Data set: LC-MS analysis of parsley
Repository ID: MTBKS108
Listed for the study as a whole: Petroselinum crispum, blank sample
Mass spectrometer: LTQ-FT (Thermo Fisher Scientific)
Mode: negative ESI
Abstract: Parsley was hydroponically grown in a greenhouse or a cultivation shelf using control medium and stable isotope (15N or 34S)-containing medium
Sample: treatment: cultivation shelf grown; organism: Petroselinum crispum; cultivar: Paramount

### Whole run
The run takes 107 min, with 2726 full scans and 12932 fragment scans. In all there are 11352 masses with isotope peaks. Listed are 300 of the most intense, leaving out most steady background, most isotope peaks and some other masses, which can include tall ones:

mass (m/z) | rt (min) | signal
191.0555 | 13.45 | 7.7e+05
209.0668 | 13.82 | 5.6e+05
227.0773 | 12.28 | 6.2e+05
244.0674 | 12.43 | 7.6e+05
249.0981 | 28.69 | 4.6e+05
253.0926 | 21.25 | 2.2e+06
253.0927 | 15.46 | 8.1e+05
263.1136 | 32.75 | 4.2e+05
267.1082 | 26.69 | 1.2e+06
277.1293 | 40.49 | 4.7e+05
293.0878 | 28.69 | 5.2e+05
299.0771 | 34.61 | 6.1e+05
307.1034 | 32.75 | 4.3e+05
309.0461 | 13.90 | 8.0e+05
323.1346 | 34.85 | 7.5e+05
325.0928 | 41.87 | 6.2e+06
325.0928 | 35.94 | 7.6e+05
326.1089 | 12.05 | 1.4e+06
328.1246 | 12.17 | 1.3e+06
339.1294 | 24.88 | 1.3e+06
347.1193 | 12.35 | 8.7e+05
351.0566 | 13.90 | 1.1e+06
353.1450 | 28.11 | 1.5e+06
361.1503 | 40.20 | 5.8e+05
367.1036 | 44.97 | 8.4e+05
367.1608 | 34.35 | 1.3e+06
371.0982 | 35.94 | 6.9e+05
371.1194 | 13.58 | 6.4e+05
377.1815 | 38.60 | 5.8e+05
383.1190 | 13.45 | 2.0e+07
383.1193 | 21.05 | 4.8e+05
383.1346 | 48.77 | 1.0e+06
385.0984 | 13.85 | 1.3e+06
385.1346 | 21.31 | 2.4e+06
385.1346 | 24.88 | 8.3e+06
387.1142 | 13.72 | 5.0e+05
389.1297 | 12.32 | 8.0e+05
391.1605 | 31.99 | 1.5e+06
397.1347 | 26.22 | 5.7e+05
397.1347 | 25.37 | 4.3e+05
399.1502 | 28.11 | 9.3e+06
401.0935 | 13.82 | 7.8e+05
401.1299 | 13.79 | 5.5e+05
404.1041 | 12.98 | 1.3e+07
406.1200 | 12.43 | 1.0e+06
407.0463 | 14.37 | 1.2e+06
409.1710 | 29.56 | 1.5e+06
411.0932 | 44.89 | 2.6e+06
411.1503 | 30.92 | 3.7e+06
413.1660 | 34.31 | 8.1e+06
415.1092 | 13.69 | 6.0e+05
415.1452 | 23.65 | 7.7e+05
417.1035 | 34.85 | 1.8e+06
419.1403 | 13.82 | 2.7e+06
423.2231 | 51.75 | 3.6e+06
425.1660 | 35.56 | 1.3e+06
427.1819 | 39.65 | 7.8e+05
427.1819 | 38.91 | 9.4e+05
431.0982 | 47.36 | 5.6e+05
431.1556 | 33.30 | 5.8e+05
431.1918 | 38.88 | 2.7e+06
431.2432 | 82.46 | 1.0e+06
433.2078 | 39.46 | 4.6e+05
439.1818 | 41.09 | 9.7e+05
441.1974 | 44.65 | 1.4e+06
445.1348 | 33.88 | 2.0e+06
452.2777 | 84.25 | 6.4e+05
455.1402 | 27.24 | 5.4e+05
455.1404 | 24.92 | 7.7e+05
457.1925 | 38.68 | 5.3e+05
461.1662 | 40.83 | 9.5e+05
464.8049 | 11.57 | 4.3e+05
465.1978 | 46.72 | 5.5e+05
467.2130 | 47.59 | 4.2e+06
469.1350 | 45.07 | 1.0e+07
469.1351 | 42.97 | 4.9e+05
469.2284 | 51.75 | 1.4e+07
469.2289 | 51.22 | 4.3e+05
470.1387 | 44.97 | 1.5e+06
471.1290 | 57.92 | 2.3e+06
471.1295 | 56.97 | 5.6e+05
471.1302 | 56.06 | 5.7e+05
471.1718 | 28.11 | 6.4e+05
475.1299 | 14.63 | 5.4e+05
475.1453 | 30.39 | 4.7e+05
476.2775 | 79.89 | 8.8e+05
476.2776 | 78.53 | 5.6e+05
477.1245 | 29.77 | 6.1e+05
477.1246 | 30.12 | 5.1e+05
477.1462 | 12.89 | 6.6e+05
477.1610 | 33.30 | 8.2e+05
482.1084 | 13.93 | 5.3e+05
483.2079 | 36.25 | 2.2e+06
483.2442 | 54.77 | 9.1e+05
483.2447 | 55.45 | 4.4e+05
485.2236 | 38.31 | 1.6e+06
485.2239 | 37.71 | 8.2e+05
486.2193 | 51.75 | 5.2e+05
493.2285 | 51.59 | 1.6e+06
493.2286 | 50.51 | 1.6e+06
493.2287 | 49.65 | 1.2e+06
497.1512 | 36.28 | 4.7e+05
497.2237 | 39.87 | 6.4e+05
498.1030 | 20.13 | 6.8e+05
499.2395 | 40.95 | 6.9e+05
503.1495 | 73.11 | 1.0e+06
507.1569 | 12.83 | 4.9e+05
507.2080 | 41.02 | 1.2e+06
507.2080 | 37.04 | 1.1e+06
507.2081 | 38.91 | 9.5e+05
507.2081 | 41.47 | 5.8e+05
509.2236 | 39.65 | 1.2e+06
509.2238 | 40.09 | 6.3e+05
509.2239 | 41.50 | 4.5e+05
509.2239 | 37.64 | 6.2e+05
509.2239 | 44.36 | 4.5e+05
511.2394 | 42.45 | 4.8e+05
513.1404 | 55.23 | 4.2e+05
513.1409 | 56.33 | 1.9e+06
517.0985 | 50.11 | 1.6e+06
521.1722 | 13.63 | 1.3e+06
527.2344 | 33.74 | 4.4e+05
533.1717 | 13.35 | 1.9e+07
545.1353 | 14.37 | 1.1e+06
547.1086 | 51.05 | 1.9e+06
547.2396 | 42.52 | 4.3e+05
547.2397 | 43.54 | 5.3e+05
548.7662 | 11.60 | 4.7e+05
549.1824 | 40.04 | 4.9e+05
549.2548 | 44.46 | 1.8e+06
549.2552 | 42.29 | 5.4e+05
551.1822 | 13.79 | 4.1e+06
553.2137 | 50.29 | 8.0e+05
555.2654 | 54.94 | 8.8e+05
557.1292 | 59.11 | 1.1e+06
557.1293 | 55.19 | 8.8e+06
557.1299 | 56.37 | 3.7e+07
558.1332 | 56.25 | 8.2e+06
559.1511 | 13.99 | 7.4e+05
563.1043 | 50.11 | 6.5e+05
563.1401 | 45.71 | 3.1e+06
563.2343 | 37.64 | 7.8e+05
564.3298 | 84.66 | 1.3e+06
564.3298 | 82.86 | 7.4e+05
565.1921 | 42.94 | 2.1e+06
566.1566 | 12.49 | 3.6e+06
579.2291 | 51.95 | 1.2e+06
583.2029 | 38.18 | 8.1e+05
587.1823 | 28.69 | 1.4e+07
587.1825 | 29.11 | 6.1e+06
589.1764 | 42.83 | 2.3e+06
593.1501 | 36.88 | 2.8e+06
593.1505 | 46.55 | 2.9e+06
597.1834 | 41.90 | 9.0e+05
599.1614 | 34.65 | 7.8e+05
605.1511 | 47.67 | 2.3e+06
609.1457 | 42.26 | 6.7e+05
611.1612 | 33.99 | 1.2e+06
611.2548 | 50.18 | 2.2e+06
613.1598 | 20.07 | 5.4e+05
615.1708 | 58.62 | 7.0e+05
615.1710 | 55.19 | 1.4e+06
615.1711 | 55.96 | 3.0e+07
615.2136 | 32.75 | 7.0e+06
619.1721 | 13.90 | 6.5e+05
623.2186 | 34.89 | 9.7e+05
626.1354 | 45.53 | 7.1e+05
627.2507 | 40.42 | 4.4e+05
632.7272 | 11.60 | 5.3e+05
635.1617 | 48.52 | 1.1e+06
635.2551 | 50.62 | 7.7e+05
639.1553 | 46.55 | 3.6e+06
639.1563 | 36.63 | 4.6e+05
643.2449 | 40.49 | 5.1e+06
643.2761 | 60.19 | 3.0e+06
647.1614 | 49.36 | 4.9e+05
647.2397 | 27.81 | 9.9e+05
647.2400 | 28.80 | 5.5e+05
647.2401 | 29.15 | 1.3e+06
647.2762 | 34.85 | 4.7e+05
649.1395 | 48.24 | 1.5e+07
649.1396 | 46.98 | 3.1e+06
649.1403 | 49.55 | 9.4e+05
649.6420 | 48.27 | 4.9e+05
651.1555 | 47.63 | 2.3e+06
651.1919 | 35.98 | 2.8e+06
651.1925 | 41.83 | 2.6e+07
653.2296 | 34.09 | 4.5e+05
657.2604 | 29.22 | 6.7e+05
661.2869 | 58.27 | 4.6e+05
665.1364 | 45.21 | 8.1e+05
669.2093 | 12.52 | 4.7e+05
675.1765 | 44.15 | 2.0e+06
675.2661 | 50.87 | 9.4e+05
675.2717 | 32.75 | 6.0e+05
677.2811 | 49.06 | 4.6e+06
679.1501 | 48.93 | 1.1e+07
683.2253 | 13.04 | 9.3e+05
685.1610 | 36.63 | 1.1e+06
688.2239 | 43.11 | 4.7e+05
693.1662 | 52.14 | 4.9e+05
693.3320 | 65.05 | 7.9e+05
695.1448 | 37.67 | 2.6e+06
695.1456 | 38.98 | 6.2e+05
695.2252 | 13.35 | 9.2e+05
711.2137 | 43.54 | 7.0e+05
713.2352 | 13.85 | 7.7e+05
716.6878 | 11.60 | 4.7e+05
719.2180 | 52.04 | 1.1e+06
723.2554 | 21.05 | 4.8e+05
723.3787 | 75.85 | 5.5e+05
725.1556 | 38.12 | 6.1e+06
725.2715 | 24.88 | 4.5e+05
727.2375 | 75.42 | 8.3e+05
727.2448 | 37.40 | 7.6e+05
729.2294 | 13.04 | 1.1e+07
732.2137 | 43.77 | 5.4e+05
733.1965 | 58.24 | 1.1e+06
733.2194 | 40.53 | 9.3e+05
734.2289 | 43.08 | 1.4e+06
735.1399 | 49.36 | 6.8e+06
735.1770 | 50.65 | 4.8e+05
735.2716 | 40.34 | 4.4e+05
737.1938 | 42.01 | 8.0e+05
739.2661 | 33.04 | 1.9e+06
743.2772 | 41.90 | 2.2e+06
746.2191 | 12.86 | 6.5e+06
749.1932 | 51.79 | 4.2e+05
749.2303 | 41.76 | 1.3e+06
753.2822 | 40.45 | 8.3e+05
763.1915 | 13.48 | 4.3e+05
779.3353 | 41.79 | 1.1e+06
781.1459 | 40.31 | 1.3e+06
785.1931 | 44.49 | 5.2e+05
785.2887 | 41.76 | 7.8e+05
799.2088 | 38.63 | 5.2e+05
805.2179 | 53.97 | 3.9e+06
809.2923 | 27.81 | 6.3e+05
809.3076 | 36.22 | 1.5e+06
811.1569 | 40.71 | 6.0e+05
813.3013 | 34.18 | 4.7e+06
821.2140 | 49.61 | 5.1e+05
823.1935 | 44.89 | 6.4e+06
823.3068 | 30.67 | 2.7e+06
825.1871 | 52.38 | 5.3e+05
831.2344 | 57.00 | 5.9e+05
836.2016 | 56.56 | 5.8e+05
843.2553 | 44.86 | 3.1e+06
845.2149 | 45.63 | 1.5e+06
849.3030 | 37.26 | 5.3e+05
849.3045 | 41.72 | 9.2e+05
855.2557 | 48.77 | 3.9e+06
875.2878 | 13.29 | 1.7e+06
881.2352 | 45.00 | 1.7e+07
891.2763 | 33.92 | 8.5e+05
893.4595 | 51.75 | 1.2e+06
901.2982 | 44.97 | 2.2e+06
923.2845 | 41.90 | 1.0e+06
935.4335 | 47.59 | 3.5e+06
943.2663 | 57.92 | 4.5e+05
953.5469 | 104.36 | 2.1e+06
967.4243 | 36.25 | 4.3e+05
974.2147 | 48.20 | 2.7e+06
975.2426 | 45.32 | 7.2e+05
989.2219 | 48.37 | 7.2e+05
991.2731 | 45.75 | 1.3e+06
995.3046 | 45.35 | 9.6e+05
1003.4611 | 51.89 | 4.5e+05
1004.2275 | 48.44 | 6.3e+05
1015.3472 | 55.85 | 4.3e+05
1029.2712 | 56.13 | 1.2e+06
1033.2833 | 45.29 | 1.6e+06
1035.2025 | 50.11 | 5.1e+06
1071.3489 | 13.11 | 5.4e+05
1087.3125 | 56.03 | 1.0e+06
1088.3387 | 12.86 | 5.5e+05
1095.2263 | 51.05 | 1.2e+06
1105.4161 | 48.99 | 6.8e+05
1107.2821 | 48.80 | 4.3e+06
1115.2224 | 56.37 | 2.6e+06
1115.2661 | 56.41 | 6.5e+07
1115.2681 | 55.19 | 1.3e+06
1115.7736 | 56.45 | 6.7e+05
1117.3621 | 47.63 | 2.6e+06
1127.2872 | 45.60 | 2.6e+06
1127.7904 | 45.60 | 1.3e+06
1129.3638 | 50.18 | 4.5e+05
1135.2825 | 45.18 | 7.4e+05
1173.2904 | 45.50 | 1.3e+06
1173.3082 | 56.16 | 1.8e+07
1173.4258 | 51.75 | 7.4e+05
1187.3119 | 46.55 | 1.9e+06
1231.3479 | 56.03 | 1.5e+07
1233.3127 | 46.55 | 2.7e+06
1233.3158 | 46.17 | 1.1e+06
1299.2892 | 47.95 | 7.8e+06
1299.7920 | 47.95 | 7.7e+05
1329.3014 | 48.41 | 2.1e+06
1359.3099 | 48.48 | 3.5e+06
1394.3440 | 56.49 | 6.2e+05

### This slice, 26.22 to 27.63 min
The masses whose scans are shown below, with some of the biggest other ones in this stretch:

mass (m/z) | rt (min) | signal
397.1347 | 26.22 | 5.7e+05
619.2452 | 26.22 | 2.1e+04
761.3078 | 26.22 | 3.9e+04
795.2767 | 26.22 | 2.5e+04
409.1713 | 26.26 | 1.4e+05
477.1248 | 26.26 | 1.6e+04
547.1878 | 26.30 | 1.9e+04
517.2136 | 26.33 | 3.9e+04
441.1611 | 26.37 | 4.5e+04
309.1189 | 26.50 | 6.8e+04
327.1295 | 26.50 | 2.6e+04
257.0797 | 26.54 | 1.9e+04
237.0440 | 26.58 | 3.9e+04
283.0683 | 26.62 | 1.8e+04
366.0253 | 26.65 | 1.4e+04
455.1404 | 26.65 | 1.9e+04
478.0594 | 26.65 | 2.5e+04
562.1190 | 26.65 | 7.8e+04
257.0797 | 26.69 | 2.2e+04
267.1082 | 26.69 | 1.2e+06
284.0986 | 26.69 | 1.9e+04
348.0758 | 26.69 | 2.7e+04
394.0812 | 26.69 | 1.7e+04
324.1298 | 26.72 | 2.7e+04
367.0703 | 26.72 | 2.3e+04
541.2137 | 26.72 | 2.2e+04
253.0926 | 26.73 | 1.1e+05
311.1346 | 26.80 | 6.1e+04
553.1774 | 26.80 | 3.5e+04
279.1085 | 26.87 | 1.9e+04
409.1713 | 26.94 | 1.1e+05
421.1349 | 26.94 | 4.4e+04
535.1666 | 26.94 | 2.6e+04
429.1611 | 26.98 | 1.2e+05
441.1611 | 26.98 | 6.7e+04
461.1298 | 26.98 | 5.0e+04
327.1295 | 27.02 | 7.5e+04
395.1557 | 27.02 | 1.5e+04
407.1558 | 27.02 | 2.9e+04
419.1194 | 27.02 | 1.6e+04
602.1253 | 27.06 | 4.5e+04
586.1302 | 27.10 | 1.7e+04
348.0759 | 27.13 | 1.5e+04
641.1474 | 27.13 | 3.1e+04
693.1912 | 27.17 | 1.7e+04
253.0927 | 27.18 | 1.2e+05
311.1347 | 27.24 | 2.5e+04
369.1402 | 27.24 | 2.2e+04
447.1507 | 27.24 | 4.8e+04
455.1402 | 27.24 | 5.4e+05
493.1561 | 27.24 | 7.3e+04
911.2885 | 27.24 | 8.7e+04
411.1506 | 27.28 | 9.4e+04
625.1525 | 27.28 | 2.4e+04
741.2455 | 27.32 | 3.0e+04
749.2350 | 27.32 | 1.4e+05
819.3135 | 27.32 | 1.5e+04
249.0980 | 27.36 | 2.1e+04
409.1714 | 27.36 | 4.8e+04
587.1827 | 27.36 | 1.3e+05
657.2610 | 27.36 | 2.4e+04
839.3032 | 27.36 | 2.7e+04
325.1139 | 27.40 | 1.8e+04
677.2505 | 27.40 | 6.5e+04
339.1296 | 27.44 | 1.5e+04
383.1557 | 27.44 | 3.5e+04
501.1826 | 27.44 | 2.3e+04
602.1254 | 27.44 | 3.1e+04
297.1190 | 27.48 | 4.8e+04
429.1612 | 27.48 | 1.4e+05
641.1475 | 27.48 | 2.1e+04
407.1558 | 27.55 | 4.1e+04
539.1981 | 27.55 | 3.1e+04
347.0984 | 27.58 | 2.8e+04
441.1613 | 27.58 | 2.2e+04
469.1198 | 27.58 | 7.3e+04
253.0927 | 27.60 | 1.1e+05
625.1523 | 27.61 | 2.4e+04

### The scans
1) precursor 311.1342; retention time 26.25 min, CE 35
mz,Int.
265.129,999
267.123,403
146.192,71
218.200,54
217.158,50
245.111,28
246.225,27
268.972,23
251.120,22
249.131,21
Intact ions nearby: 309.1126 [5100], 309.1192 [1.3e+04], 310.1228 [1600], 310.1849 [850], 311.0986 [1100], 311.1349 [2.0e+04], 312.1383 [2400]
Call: Tentative composition C12H23O9-. Confidence 0.68.
Peaks:
  265.129 C11H21O7- loss of CH2O2

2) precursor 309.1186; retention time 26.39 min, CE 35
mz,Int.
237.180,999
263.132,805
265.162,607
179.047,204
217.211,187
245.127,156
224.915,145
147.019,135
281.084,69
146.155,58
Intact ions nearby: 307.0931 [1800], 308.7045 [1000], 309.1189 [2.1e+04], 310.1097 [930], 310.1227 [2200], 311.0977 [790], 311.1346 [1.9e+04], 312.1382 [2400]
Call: Tentative composition C12H21O9-. A better scan would help confirm this. Some main peaks are unassigned, so the spectrum may be mixed.

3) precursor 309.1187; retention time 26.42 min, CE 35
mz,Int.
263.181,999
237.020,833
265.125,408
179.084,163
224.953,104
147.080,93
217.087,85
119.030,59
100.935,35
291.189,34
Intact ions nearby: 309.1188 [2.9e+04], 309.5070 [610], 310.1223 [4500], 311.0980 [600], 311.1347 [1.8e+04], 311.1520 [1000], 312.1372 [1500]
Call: Tentative composition C12H21O9-. A better scan would help confirm this. Some main peaks are unassigned, so the spectrum may be mixed.

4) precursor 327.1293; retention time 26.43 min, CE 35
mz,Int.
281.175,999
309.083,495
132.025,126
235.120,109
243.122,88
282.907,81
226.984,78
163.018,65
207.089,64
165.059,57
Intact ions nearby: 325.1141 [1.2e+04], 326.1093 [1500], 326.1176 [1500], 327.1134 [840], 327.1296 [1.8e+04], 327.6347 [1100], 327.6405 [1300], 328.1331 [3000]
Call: Tentative composition C12H23O10-. Another ion of the same compound would help confirm this. Some main peaks are unassigned, so the spectrum may be mixed.

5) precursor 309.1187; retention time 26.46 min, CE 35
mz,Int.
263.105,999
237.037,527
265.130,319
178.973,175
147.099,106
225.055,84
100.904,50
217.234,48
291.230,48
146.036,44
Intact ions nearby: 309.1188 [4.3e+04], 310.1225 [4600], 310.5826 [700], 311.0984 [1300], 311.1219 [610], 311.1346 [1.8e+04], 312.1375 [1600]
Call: Tentative composition C12H21O9-. A better scan would help confirm this. Some main peaks are unassigned, so the spectrum may be mixed.

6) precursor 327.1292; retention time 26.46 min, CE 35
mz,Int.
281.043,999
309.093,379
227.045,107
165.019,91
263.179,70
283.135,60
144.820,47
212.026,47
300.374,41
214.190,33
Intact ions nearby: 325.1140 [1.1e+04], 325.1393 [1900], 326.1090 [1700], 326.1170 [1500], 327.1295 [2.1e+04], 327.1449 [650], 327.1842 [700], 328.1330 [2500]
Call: Tentative composition C12H23O10-. Another ion of the same compound would help confirm this. Some main peaks are unassigned, so the spectrum may be mixed.

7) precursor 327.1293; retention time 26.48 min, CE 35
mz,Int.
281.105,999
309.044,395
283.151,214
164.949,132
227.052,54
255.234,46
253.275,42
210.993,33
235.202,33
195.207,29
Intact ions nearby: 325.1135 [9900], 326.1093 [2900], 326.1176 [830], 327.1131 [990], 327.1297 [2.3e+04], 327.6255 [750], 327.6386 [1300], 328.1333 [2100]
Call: Tentative composition C12H23O10-. Another ion of the same compound would help confirm this. Some main peaks are unassigned, so the spectrum may be mixed.

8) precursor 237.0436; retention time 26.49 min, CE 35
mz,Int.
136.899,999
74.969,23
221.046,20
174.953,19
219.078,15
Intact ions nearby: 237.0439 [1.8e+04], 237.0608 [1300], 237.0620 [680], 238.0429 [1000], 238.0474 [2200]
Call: Likely inorganic or metal-containing ion. Confidence 0.65.

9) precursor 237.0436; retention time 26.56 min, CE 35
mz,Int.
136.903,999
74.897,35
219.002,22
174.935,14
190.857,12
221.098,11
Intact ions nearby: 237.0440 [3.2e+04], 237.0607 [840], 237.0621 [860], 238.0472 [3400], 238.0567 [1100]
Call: Likely inorganic or metal-containing ion. Confidence 0.65.

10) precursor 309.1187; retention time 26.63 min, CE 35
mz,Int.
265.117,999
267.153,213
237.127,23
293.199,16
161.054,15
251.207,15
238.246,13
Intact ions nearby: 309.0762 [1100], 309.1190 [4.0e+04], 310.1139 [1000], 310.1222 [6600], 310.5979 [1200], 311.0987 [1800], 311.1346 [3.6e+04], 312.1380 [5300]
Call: The ion is C12H21O9-. A better scan would help confirm this. Some main peaks are unassigned, so the spectrum may be mixed.

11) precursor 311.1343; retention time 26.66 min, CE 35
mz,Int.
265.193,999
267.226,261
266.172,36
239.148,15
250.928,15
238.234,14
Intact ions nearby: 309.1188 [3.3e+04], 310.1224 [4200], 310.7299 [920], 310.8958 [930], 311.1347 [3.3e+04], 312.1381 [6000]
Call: Tentative composition C12H23O9-. A better scan would help confirm this. Some main peaks are unassigned, so the spectrum may be mixed.

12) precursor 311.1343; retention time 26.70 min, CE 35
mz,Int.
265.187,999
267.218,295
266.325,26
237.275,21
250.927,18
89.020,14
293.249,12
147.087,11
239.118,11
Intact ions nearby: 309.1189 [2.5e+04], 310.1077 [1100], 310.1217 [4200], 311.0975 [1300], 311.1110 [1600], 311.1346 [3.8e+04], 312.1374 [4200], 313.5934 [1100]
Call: Tentative composition C12H23O9-. A better scan would help confirm this. Some main peaks are unassigned, so the spectrum may be mixed.

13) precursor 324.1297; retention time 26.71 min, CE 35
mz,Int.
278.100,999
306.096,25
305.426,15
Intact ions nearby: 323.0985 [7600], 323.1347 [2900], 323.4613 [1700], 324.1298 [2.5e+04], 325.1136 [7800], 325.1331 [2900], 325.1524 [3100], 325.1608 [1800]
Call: The ion is C12H22NO9-. A better scan would help confirm this. Confidence 0.92.

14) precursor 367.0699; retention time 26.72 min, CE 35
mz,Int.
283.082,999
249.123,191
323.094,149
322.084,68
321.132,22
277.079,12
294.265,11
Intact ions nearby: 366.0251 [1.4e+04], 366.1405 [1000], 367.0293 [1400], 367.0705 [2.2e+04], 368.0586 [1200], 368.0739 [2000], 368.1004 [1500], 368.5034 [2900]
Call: Candidate ion formulas, none certain: C15H16N2O7P-, score 0.33.

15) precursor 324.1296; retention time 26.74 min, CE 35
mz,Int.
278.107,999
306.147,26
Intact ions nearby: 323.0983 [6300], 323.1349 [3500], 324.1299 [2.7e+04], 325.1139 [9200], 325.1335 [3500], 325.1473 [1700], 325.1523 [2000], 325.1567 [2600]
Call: The ion is C12H22NO9-. A better scan would help confirm this. Some main peaks are unassigned, so the spectrum may be mixed.

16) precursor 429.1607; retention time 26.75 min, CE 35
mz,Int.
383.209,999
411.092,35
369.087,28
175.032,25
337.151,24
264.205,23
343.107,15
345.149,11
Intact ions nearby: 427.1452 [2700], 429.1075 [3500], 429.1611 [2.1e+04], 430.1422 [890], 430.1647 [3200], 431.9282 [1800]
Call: Tentative composition C16H29O13-. A better scan would help confirm this. Some main peaks are unassigned, so the spectrum may be mixed.

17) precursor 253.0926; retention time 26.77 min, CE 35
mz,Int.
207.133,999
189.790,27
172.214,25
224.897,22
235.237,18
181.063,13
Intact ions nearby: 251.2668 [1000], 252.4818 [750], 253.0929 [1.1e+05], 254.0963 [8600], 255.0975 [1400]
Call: Tentative composition C9H17O8-. Some main peaks are unassigned, so the spectrum may be mixed.

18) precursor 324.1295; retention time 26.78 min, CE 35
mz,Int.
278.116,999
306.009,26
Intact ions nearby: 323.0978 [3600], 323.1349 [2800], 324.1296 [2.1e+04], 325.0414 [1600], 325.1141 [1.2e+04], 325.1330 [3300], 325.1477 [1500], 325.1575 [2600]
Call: The ion is C12H22NO9-. A better scan would help confirm this. Some main peaks are unassigned, so the spectrum may be mixed.

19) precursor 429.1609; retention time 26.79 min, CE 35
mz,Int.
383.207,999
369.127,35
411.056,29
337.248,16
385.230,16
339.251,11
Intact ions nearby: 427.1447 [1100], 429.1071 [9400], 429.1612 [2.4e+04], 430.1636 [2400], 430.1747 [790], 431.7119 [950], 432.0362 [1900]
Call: Tentative composition C16H29O13-. A better scan would help confirm this. Some main peaks are unassigned, so the spectrum may be mixed.

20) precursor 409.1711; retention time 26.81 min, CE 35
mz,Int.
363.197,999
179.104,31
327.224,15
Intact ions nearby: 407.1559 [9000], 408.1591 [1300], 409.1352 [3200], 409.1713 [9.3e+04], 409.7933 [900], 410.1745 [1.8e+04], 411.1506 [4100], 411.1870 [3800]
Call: The ion is C17H29O11-. A better scan would help confirm this. Some main peaks are unassigned, so the spectrum may be mixed.

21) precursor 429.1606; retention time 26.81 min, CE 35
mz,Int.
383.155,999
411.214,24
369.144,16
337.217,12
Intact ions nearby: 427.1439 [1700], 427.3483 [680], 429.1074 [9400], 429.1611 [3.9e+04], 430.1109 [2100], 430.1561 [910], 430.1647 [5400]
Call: Tentative composition C16H29O13-. Confidence 0.82.
Peaks:
  383.155 C15H27O11- loss of CH2O2

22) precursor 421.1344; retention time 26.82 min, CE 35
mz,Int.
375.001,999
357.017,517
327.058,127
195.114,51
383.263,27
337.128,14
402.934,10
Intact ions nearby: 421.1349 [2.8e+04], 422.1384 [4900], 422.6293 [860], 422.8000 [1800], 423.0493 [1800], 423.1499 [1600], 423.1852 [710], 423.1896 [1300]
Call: Tentative composition C17H25O12-. Some main peaks are unassigned, so the spectrum may be mixed.

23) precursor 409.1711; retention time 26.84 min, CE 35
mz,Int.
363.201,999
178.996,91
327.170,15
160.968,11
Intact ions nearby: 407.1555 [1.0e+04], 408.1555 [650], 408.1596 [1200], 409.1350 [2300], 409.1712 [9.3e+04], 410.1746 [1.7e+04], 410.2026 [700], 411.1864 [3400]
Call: The ion is C17H29O11-. A better scan would help confirm this. Some main peaks are unassigned, so the spectrum may be mixed.

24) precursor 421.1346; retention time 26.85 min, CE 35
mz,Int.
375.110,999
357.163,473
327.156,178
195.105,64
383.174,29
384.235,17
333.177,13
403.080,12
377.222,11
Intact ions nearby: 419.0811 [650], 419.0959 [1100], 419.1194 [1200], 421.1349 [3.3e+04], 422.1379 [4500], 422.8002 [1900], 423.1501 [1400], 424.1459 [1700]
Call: Tentative composition C17H25O12-. A better scan would help confirm this. Some main peaks are unassigned, so the spectrum may be mixed.

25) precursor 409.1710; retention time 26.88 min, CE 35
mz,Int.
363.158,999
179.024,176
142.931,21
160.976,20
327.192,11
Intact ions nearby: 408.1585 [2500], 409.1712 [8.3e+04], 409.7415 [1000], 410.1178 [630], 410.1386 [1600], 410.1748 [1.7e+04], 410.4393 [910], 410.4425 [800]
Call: The ion is C17H29O11-. A better scan would help confirm this. Some main peaks are unassigned, so the spectrum may be mixed.

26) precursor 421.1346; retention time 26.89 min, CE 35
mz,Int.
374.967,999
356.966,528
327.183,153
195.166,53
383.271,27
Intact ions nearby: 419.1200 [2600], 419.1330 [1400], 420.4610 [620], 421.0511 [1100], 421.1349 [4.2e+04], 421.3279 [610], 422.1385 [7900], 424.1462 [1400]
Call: Tentative composition C17H25O12-. A better scan would help confirm this. Some main peaks are unassigned, so the spectrum may be mixed.

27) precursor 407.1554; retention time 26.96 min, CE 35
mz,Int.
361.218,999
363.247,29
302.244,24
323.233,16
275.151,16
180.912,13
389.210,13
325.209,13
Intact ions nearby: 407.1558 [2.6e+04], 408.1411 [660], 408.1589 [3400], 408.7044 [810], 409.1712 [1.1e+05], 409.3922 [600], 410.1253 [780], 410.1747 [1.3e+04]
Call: Tentative composition C17H27O11-. Some main peaks are unassigned, so the spectrum may be mixed.

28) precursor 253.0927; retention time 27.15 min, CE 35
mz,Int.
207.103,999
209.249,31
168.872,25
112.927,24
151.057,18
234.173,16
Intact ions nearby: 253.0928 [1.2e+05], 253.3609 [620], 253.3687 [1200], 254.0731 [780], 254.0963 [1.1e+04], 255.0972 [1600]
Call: Tentative composition C9H17O8-. Some main peaks are unassigned, so the spectrum may be mixed.

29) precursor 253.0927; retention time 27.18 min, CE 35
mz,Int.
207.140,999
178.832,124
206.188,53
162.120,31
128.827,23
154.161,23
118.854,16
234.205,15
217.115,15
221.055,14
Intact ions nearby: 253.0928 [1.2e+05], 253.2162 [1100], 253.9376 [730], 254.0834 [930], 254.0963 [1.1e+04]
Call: Tentative composition C9H17O8-. Some main peaks are unassigned, so the spectrum may be mixed.

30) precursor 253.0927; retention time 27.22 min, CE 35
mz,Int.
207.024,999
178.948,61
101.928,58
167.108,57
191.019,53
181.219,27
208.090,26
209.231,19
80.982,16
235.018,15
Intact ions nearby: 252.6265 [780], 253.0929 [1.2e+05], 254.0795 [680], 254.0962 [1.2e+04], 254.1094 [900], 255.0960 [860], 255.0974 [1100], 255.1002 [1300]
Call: Tentative composition C9H17O8-. Some main peaks are unassigned, so the spectrum may be mixed.

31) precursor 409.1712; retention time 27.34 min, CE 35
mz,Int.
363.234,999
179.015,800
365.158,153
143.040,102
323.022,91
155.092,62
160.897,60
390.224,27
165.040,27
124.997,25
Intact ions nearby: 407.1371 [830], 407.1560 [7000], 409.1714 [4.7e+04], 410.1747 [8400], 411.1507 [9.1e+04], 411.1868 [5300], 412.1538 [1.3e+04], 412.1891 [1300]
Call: The ion is C17H29O11-. A better scan would help confirm this. Some main peaks are unassigned, so the spectrum may be mixed.

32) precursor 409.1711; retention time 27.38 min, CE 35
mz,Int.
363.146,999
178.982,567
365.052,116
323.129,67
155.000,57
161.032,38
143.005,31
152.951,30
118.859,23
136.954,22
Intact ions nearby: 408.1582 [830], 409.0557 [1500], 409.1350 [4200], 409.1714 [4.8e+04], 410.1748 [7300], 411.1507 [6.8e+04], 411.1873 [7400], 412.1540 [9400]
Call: The ion is C17H29O11-. A better scan would help confirm this. Some main peaks are unassigned, so the spectrum may be mixed.

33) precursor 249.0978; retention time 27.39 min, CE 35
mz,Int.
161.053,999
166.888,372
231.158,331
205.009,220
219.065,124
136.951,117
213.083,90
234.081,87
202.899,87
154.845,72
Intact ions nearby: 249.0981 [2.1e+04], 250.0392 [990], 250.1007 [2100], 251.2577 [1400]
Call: The ion is C10H17O7-. Another ion of the same compound would help confirm this. Some main peaks are unassigned, so the spectrum may be mixed.

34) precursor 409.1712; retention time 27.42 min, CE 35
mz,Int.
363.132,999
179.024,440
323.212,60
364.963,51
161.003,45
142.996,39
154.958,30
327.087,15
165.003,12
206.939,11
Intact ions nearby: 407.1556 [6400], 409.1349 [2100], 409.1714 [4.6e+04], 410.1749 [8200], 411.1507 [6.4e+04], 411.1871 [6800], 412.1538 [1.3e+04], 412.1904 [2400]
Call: The ion is C17H29O11-. A better scan would help confirm this.

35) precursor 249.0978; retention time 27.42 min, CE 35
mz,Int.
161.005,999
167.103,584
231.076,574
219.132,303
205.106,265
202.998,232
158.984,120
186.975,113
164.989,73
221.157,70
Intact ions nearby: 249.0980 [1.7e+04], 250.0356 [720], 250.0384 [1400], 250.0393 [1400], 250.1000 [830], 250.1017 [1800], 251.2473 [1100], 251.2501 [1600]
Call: Tentative composition C10H17O7-. Another ion of the same compound would help confirm this. Some main peaks are unassigned, so the spectrum may be mixed.

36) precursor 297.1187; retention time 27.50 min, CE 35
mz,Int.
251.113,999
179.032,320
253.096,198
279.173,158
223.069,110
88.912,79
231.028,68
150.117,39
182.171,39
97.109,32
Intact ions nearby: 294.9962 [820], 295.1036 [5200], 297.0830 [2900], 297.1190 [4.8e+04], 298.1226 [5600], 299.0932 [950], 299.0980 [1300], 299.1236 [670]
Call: Tentative composition C11H21O9-. Confidence 0.68.
Peaks:
  251.113 C10H19O7- loss of CH2O2

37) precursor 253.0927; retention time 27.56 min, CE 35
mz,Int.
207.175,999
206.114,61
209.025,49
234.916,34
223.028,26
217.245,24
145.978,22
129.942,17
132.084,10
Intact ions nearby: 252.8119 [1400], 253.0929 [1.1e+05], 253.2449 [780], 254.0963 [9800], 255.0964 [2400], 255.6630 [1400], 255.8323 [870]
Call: Tentative composition C9H17O8-. Some main peaks are unassigned, so the spectrum may be mixed.

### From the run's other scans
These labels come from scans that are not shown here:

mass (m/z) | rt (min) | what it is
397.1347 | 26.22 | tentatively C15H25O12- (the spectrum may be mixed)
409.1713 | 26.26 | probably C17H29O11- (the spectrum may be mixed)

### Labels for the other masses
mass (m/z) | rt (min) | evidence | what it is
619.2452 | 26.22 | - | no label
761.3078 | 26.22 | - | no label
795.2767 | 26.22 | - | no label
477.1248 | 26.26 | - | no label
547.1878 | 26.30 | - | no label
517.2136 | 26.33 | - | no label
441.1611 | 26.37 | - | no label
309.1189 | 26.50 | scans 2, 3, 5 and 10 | tentatively C12H21O9- (the spectrum may be mixed)
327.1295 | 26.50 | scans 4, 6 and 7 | tentatively C12H23O10- (the spectrum may be mixed)
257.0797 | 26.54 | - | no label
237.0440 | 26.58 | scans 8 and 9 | probably an inorganic or metal-containing ion
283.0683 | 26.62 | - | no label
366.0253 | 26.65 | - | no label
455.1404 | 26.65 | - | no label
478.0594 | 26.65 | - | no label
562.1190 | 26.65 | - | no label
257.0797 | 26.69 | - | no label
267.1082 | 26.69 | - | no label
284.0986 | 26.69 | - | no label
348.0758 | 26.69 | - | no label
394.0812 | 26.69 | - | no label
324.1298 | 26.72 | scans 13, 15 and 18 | probably C12H22NO9-
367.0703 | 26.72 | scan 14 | no label
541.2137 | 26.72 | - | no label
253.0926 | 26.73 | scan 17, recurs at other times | tentatively C9H17O8- (the spectrum may be mixed) (perhaps background, or a peak's tail)
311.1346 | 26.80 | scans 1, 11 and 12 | tentatively C12H23O9-
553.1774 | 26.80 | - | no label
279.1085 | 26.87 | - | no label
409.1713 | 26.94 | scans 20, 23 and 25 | probably C17H29O11- (the spectrum may be mixed)
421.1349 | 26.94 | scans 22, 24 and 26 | tentatively C17H25O12- (the spectrum may be mixed)
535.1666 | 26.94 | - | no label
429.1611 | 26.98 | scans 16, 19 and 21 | tentatively C16H29O13- (the spectrum may be mixed)
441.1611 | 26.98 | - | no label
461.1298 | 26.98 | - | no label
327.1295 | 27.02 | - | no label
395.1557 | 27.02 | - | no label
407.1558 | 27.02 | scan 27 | tentatively C17H27O11- (the spectrum may be mixed)
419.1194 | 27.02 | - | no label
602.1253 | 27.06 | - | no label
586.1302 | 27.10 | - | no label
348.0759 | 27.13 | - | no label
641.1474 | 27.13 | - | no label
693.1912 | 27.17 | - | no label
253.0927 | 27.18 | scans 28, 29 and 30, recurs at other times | tentatively C9H17O8- (the spectrum may be mixed) (perhaps background, or a peak's tail)
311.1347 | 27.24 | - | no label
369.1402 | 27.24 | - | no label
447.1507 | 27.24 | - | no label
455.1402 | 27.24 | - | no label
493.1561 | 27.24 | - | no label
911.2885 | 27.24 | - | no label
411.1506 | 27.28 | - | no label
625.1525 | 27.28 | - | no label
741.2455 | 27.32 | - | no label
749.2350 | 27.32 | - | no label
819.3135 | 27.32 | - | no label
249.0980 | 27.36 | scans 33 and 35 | probably C10H17O7- (the spectrum may be mixed)
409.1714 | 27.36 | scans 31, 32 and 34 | probably C17H29O11- (the spectrum may be mixed)
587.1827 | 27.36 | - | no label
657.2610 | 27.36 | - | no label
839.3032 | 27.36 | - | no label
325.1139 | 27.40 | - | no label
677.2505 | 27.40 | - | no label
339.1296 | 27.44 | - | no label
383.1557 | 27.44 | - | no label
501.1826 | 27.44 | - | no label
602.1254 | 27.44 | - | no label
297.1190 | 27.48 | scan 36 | tentatively C11H21O9-
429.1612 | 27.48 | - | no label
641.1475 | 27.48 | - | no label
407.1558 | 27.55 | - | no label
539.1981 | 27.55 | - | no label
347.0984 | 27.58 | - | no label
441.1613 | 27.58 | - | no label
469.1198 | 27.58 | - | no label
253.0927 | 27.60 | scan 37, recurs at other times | tentatively C9H17O8- (the spectrum may be mixed) (perhaps background, or a peak's tail)
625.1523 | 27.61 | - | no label